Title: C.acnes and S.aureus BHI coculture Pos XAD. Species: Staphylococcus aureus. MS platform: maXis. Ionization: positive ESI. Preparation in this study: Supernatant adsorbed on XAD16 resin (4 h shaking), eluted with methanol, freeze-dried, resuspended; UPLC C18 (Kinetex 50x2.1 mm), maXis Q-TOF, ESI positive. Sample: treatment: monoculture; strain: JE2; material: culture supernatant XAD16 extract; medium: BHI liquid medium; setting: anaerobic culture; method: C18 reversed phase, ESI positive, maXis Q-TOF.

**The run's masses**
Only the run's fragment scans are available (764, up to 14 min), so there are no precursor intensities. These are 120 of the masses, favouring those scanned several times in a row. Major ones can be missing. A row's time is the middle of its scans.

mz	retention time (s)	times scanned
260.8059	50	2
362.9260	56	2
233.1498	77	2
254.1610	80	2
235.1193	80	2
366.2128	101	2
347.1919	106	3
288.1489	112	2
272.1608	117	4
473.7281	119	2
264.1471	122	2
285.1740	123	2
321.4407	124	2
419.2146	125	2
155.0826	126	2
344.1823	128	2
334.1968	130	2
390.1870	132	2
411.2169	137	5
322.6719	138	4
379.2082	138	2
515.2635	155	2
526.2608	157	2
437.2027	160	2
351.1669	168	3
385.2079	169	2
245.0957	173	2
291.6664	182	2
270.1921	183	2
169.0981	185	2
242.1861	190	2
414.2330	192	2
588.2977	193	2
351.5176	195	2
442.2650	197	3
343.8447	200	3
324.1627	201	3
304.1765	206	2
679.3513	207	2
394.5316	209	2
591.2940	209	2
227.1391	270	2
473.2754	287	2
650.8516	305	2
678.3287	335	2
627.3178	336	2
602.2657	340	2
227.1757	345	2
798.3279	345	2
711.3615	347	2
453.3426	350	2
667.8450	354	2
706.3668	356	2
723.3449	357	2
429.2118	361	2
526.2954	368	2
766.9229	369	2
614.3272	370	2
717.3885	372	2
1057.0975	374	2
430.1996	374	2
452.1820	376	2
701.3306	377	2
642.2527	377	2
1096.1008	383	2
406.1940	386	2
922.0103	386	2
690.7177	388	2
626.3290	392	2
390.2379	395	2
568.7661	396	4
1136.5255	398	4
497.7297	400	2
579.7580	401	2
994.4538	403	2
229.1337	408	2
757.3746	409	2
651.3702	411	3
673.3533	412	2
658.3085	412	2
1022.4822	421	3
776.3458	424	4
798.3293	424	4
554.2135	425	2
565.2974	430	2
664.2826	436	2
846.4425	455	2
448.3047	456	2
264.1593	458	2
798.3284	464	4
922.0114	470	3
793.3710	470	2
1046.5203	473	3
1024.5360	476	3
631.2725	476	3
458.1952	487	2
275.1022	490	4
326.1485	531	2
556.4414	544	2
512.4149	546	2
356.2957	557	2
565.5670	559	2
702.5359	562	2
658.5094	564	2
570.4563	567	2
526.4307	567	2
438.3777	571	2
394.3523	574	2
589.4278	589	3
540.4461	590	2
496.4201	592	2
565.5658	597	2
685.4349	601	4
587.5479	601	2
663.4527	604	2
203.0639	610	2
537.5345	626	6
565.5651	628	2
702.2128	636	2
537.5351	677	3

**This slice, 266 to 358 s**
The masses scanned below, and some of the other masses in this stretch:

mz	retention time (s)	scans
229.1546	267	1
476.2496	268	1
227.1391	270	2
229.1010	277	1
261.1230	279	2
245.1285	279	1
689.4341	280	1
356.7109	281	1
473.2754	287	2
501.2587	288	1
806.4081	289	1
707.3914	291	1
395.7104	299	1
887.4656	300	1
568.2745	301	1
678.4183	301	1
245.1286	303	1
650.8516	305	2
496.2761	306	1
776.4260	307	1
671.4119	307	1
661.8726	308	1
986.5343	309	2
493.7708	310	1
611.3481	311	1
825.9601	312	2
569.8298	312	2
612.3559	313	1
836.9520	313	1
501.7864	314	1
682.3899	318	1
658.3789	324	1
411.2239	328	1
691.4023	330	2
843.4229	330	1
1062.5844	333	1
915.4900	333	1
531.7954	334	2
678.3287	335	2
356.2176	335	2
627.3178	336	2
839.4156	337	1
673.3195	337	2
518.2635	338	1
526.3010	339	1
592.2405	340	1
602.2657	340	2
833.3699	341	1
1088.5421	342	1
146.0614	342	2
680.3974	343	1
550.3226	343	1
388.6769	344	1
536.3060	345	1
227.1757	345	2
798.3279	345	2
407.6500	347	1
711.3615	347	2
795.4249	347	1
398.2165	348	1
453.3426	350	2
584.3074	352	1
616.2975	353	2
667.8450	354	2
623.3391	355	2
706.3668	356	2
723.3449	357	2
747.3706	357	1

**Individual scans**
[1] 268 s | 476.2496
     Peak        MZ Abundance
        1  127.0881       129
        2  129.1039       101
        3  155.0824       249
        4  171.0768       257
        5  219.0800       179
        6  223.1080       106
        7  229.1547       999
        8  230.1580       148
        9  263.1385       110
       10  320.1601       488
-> Ion formula probably C23H34N5O6+. Confidence 0.51.
Peaks:
320.1601 = C16H22N3O4+
223.1080 = C11H15N2O3+
219.0800 = C14H9N3+•
171.0768 = C7H11N2O3+
155.0824 = C7H11N2O2+
129.1039 = C6H13N2O+
127.0881 = C6H11N2O+

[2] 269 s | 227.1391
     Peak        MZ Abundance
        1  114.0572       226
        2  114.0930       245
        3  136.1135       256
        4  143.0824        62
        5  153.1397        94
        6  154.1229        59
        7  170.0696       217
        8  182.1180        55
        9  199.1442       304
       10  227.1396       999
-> [M+H]+ of C11H18N2O3; a weak lead is cyclo(L-Leu-L-4-Hyp), CC(C)CC1NC(=O)C2CC(O)CN2C1=O or something close to it. Confidence 0.57. Class: Carboxylic acids and derivatives.
Peaks:
227.1396 = C11H19N2O3+ precursor
199.1442 = C10H19N2O2+ loss of CO
182.1180 = C10H16NO2+ loss of CH3NO
170.0696 = C7H10N2O3+•
154.1229 = C9H16NO+ loss of C2H3NO2
153.1397 = C9H17N2+ loss of C2H2O3
143.0824 = C6H11N2O2+ loss of C5H8O
136.1135 = C9H14N+ loss of C2H5NO3
Chance of each structure for C11H18N2O3 [M+H]+:
0.14 cyclo(L-Leu-L-4-Hyp), CC(C)CC1NC(=O)C2CC(O)CN2C1=O
0.06 CCC(C)C1NC(=O)C2CC(O)CN2C1=O
0.80 something else

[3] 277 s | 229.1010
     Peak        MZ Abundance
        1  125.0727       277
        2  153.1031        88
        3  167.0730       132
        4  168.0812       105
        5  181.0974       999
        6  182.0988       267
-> Ion formula probably C10H17N2O2S+. The call may need more than this one scan. Confidence 0.82.
Peaks:
181.0974 = C9H13N2O2+ loss of CH4S
153.1031 = C8H13N2O+ loss of C2H4OS

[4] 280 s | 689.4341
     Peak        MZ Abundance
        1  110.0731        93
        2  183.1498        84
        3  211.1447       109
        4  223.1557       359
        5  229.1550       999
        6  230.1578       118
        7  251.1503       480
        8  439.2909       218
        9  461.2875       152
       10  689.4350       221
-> [M+H]+ of C34H56N8O7; a weak lead is CC(C)CC(NC(=O)C1CCCN1C(=O)C(CC(C)C)NC(=O)C1CCCN1C(=O)C(CC(C)C)NC(=O)C(N)Cc1cnc[nH]1)C(=O)O or something close to it. Confidence 0.51.
Peaks:
689.4350 = C34H57N8O7+ precursor
439.2909 = C17H39N6O7+
229.1550 = C11H21N2O3+
211.1447 = C11H19N2O2+
183.1498 = C10H19N2O+
Chance of each structure for C34H56N8O7 [M+H]+:
0.31 CC(C)CC(NC(=O)C1CCCN1C(=O)C(CC(C)C)NC(=O)C1CCCN1C(=O)C(CC(C)C)NC(=O)C(N)Cc1cnc[nH]1)C(=O)O
0.04 CC(C)CC(N)C(=O)NC(Cc1cnc[nH]1)C(=O)NC(CC(C)C)C(=O)N1CCCC1C(=O)NC(CC(C)C)C(=O)N1CCCC1C(=O)O
0.65 something else

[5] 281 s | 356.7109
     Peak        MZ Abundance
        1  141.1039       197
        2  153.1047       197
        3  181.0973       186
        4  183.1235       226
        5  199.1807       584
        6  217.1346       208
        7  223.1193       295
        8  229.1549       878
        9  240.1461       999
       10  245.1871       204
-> Fragments with one fitting formula: 141.1039 C7H13N2O+.

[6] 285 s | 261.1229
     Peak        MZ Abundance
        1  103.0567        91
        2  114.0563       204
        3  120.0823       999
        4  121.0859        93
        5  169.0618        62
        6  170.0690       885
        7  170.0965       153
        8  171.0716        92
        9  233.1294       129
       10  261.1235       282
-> C14H17N2O3+; most likely C14H16N2O3 as [M+H]+. No structure assigned. Confidence 0.89. Class: Carboxylic acids and derivatives. This scan alone may not settle the call.
Peaks:
261.1235 = C14H17N2O3+ precursor
233.1294 = C13H17N2O2+ loss of CO
170.0965 = C12H12N+ loss of C2H5NO3
170.0690 = C7H10N2O3+•
169.0618 = C7H9N2O3+ loss of C7H8
120.0823 = C8H10N+
114.0563 = C5H8NO2+
Chance of each structure for C14H16N2O3 [M+H]+:
0.44 cyclo(Phe-4-Hyp), O=C1C(Cc2ccccc2)N=C(O)C2CC(O)CN12
0.10 cyclo(-L-Phe-D-6-Hyp), O=C1C(Cc2ccccc2)N=C(O)C2(O)CCCN12
0.06 3S-hydroxylcyclo(S-Pro-S-Phe), O=C1NC(Cc2ccccc2)C(=O)N2C(O)CCC12
0.03 O=C1NC(Cc2ccccc2)C(=O)N2CCC(O)C12
0.37 something else

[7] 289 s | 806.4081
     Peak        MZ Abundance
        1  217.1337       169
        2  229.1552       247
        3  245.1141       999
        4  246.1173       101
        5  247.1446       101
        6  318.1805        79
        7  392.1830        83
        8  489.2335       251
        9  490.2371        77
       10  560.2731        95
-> [M+H]+ of C41H55N7O10; a weak lead is CC(NC(=O)C(NC(=O)C(N)Cc1ccccc1)C(C)C)C(=O)N1CCCC1C(=O)NC(Cc1ccccc1)C(=O)N1CCCC1C(=O)NC(CCC(=O)O)C(=O)O or something close to it. Confidence 0.60. Class: Carboxylic acids and derivatives.
Peaks:
489.2335 = C19H33N6O9+
247.1446 = C14H19N2O2+
245.1141 = C10H17N2O5+
229.1552 = C11H21N2O3+
217.1337 = C13H17N2O+

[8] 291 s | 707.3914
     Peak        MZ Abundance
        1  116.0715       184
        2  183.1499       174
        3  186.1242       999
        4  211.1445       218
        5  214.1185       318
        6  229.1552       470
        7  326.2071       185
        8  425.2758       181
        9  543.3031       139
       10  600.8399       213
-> Fragments with one fitting formula: 116.0715 C5H10NO2+.

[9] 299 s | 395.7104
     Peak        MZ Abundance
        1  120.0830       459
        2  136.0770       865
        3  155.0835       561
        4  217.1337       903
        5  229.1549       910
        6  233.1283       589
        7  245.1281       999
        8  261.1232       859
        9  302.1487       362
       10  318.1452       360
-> Fragments with one fitting formula: 136.0770 C8H10NO+.

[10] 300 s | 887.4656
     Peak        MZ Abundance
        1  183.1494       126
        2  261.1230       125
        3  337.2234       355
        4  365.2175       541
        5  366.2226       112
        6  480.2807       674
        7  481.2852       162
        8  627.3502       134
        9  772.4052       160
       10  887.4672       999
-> C46H63N8O10+; most likely C46H62N8O10 as [M+H]+. No structure assigned. Confidence 0.77. Class: Carboxylic acids and derivatives.
Peaks:
887.4672 = C46H63N8O10+ precursor
261.1230 = C10H13N8O+
183.1494 = C10H19N2O+

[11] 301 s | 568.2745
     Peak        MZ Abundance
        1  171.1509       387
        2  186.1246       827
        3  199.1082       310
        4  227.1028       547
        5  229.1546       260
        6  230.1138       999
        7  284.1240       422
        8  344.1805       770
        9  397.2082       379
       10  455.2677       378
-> Fragments with one fitting formula: 171.1509 C9H19N2O+.

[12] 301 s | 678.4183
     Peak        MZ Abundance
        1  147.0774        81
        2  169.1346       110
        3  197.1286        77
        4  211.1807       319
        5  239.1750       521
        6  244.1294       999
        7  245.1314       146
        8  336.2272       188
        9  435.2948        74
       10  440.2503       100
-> Ion formula probably C33H56N7O8+. Confidence 0.56.
Peaks:
244.1294 = C10H18N3O4+
239.1750 = C11H21N5O+•
211.1807 = C12H23N2O+
197.1286 = C10H17N2O2+
169.1346 = C9H17N2O+
147.0774 = C5H11N2O3+

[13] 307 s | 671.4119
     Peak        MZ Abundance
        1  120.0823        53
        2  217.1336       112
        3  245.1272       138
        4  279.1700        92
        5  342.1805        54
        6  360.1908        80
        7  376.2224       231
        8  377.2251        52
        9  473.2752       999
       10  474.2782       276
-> [M+H]+ of C35H54N6O7; a weak lead is CC(C)CC(NC(=O)C(Cc1ccccc1)NC(=O)C1CCCN1C(=O)C1CCCN1C(=O)C(NC(=O)C(N)C(C)C)C(C)C)C(=O)O or something close to it. Confidence 0.58.
Peaks:
473.2752 = C20H37N6O7+
120.0823 = C8H10N+

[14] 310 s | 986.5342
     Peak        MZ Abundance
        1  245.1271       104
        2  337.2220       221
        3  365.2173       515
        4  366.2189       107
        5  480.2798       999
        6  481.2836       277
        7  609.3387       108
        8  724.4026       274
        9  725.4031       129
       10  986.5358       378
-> [M+H]+ of C51H71N9O11; a weak lead is CCC(C)C(NC(=O)C1CCCN1C(=O)CNC(=O)C1CCCN1C(=O)C(Cc1ccccc1)NC(=O)C1CCCN1C(=O)C(Cc1ccc(O)cc1)NC(=O)C(N)C(C)C)C(=O)N1CCCC1C(=O)O or something close to it. Confidence 0.53. Class: Carboxylic acids and derivatives.

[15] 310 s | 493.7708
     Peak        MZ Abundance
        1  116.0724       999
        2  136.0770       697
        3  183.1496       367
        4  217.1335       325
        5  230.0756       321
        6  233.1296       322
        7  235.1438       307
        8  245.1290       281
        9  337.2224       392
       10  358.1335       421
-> Fragments with one fitting formula: 136.0770 C8H10NO+.

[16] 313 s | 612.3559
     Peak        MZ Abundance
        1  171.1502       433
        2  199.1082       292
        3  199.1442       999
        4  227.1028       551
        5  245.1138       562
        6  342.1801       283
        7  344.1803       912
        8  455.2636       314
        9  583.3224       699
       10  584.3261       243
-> No confident match or formula.

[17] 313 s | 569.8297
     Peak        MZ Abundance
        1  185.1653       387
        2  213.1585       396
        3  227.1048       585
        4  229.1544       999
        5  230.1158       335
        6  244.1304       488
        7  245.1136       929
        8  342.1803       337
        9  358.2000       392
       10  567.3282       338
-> Not annotated.

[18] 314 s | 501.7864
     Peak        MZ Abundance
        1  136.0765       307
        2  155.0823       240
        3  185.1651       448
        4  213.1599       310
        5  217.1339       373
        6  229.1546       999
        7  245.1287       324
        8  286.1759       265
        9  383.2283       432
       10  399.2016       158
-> Unassigned.

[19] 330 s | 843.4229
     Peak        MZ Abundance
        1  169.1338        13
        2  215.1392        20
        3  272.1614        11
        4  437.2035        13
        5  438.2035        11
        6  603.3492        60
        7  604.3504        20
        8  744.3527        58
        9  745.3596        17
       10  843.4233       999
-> C38H60N8NaO12+; most likely C38H60N8O12 as [M+Na]+. No structure assigned. Another ion of the same compound would help confirm this. Confidence 0.85.
Peaks:
843.4233 = C38H60N8NaO12+ precursor
744.3527 = C36H50N5O12+
215.1392 = C10H19N2O3+
169.1338 = C9H17N2O+

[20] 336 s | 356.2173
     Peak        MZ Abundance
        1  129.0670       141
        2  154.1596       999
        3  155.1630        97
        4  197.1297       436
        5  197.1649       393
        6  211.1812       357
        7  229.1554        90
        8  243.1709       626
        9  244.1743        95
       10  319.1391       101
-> Ion formula probably C17H30N3O5+. Confidence 0.66.
Peaks:
243.1709 = C12H23N2O3+
229.1554 = C11H21N2O3+
211.1812 = C12H23N2O+
197.1649 = C11H21N2O+
197.1297 = C10H17N2O2+
154.1596 = C10H20N+
129.0670 = C5H9N2O2+

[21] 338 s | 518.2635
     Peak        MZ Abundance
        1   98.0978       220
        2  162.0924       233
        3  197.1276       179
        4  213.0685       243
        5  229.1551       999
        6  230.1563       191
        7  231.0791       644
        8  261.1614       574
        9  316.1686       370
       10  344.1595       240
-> Fragments with one fitting formula: 98.0978 C6H12N+.

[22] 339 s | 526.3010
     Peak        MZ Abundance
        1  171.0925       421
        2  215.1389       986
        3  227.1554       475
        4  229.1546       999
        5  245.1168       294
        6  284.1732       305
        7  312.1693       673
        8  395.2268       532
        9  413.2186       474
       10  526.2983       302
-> Fragments with one fitting formula: 171.0925 C11H11N2+.

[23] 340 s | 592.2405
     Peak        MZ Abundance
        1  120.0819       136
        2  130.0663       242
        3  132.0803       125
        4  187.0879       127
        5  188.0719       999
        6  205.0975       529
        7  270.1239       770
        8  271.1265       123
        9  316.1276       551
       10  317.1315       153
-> Ion formula probably C30H34N5O8+. Confidence 0.57.
Peaks:
316.1276 = C11H18N5O6+
270.1239 = C15H16N3O2+
205.0975 = C11H13N2O2+
188.0719 = C11H10NO2+
187.0879 = C11H11N2O+
130.0663 = C9H8N+
120.0819 = C8H10N+
Chance of each structure:
0.06 O=C(O)CCC(NC(=O)C(Cc1c[nH]c2ccccc12)NC(=O)C1CCC(=O)N1)C(=O)NC(Cc1ccccc1)C(=O)O as [M+H]+ (in silico)
0.04 NC(CCC(=O)O)C(=O)NC(Cc1c[nH]c2ccccc12)C(=O)NC(CCC(=O)O)C(=O)NC(Cc1ccccc1)C(=O)O as [M+H-H2O]+ (in silico)
0.90 something else

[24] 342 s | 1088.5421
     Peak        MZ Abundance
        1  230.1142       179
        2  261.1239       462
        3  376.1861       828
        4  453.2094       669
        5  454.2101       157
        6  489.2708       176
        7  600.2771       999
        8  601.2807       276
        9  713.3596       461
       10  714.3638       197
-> Ion formula probably C53H74N11O14+. Confidence 0.52.
Peaks:
261.1239 = C14H17N2O3+
230.1142 = C9H16N3O4+

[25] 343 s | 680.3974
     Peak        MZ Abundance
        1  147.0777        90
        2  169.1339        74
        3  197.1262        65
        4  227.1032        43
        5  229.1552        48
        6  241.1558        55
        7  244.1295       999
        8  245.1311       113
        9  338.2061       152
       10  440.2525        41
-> C32H54N7O9+; most likely C32H53N7O9 as [M+H]+. No structure assigned. Confidence 0.83.
Peaks:
440.2525 = C20H34N5O6+
338.2061 = C12H28N5O6+
244.1295 = C10H18N3O4+
241.1558 = C12H21N2O3+
229.1552 = C11H21N2O3+
227.1032 = C10H15N2O4+
197.1262 = C5H17N4O4+
169.1339 = C9H17N2O+
147.0777 = C5H11N2O3+

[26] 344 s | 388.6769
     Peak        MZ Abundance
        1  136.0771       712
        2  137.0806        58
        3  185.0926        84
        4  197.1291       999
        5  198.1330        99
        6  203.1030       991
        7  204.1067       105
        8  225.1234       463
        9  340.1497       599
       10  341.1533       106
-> Fragments with one fitting formula: 136.0771 C8H10NO+.

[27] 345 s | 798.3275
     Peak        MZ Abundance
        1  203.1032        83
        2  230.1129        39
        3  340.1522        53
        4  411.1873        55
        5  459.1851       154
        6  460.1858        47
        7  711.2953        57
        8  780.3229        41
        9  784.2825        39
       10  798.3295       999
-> Ion formula probably C35H49N7NaO13+. Confidence 0.51.
Peaks:
798.3295 = C35H49N7NaO13+ precursor
780.3229 = C35H47N7NaO12+ loss of H2O
711.2953 = C32H44N6NaO11+ loss of C3H5NO2

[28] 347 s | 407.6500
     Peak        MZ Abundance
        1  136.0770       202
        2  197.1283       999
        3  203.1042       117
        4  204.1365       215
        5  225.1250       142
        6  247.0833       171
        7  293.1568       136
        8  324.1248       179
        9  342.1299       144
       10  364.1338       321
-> Fragments with one fitting formula: 136.0770 C8H10NO+.

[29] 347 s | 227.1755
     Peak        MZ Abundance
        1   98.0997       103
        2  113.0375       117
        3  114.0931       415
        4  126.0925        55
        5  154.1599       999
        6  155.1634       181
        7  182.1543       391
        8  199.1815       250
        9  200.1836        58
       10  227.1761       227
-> Ion formula probably C12H23N2O2+. The call may need more than this one scan. Confidence 0.82.
Peaks:
227.1761 = C12H23N2O2+ precursor
199.1815 = C11H23N2O+ loss of CO
182.1543 = C11H20NO+ loss of CH3NO
154.1599 = C10H20N+ loss of C2H3NO2
126.0925 = C7H12NO+
Chance of each structure for C12H22N2O2 [M+H]+:
0.35 Cyclo(L-leucyl-leucyl), CC(C)CC1NC(=O)C(CC(C)C)NC1=O
0.04 Cyclo-(Leu-Ile), CCC(C)C1N=C(O)C(CC(C)C)N=C1O
0.03 cyclo(L-isoleucyl-isoleucyl), CCC(C)C1NC(=O)C(C(C)CC)NC1=O
0.58 something else

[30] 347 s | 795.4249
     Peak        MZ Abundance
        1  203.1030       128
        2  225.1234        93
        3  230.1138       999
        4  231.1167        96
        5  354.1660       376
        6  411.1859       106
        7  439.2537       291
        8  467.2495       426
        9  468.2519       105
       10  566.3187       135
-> C36H59N8O12+; most likely C36H58N8O12 as [M+H]+. No structure assigned. Confidence 0.79.
Peaks:
230.1138 = C9H16N3O4+
203.1030 = C8H15N2O4+
Chance of each structure for C36H58N8O12 [M+H]+:
0.08 CCC(C)C(NC(=O)C(CCC(=O)O)NC(=O)C(CC(C)C)NC(=O)C1CCC(=O)N1)C(=O)NC(C(=O)N1CCCC1C(=O)NC(CC(N)=O)C(=O)O)C(C)C (in silico)
0.03 CCC(C)C(NC(=O)C1CCC(=O)N1)C(=O)NC(CCC(=O)O)C(=O)NC(C(=O)NC(C(=O)N1CCCC1C(=O)NC(CC(N)=O)C(=O)O)C(C)C)C(C)CC (in silico)
0.89 something else

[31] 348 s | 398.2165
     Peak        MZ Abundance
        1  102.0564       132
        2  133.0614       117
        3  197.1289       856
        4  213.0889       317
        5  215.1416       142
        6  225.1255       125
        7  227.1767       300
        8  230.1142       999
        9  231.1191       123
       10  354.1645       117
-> Fragments with one fitting formula: 102.0564 C4H8NO2+.

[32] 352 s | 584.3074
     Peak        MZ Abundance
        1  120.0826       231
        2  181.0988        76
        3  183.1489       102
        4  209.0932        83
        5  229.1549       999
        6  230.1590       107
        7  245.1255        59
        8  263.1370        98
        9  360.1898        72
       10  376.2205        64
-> C30H42N5O7+; most likely C30H41N5O7 as [M+H]+. No structure assigned. Confidence 0.88.
Peaks:
376.2205 = C15H30N5O6+
360.1898 = C14H26N5O6+
263.1370 = C9H19N4O5+
245.1255 = C9H17N4O4+
229.1549 = C11H21N2O3+
209.0932 = C10H13N2O3+
181.0988 = C9H13N2O2+

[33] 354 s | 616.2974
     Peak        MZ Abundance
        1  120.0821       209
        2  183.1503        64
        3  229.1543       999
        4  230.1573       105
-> C30H42N5O9+; most likely C30H41N5O9 as [M+H]+. No structure assigned. Confidence 0.82.
Peaks:
183.1503 = C10H19N2O+
120.0821 = C8H10N+
Chance of each structure for C30H41N5O9 [M+H]+:
0.07 CCC(C)C(NC(=O)C1CCCN1C(=O)C(Cc1ccccc1)NC(=O)C(CCC(=O)O)NC(=O)C1CCC(=O)N1)C(=O)O (in silico)
0.04 CC(C)CC(NC(=O)C1CCCN1C(=O)C(Cc1ccccc1)NC(=O)C(CCC(=O)O)NC(=O)C1CCC(=O)N1)C(=O)O (in silico)
0.89 something else

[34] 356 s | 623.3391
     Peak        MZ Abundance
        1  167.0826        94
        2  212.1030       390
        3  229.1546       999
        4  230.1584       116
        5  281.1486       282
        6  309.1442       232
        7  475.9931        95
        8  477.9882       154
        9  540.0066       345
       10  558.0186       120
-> Ion formula probably C29H47N6O9+. Confidence 0.65.
Peaks:
167.0826 = C8H11N2O2+

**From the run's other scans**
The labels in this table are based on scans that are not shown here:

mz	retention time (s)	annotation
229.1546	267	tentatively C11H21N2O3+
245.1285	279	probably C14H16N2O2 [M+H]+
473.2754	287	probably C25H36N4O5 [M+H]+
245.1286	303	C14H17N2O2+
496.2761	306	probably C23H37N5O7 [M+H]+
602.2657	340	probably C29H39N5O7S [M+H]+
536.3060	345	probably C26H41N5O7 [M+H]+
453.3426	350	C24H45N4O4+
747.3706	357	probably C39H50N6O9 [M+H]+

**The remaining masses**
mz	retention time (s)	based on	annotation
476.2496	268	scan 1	tentatively C23H34N5O6+
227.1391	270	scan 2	tentatively cyclo(L-Leu-L-4-Hyp) or an isomer, C11H18N2O3 [M+H]+
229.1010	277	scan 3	tentatively C10H17N2O2S+
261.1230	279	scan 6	probably C14H16N2O3 [M+H]+
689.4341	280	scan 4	tentatively CC(C)CC(NC(=O)C1CCCN1C(=O)C(CC(C)C)NC(=O)C1CCCN1C(=O)C(CC(C)C)NC(=O)C(N)Cc1cnc[nH]1)C(=O)O or an isomer, C34H56N8O7 [M+H]+
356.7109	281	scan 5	unknown
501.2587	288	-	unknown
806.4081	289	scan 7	tentatively CC(NC(=O)C(NC(=O)C(N)Cc1ccccc1)C(C)C)C(=O)N1CCCC1C(=O)NC(Cc1ccccc1)C(=O)N1CCCC1C(=O)NC(CCC(=O)O)C(=O)O or an isomer, C41H55N7O10 [M+H]+
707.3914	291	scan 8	unknown
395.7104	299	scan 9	unknown
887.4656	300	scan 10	probably C46H62N8O10 [M+H]+
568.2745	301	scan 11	unknown
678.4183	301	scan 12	tentatively C33H56N7O8+
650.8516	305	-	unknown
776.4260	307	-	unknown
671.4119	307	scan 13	tentatively CC(C)CC(NC(=O)C(Cc1ccccc1)NC(=O)C1CCCN1C(=O)C1CCCN1C(=O)C(NC(=O)C(N)C(C)C)C(C)C)C(=O)O or an isomer, C35H54N6O7 [M+H]+
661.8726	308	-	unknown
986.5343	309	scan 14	tentatively CCC(C)C(NC(=O)C1CCCN1C(=O)CNC(=O)C1CCCN1C(=O)C(Cc1ccccc1)NC(=O)C1CCCN1C(=O)C(Cc1ccc(O)cc1)NC(=O)C(N)C(C)C)C(=O)N1CCCC1C(=O)O or an isomer, C51H71N9O11 [M+H]+
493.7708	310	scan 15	unknown
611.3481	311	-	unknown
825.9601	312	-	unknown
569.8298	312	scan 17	unknown
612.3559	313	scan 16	unknown
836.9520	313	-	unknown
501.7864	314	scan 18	unknown
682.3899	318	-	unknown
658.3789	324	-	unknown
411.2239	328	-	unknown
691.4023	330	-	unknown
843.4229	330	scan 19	probably C38H60N8O12 [M+Na]+
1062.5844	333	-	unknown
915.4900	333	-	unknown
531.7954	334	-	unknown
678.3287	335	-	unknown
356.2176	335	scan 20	tentatively C17H30N3O5+
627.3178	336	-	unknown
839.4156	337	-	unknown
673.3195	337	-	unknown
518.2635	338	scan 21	unknown
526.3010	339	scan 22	unknown
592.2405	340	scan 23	tentatively C30H34N5O8+
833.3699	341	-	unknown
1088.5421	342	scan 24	tentatively C53H74N11O14+
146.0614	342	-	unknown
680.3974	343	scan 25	probably C32H53N7O9 [M+H]+
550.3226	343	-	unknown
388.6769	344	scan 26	unknown
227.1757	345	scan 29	tentatively C12H23N2O2+
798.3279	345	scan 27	tentatively C35H49N7NaO13+
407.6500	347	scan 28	unknown
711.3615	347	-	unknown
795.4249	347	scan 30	probably C36H58N8O12 [M+H]+
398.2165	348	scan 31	unknown
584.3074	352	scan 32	probably C30H41N5O7 [M+H]+
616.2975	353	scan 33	probably C30H41N5O9 [M+H]+
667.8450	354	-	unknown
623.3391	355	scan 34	tentatively C29H47N6O9+
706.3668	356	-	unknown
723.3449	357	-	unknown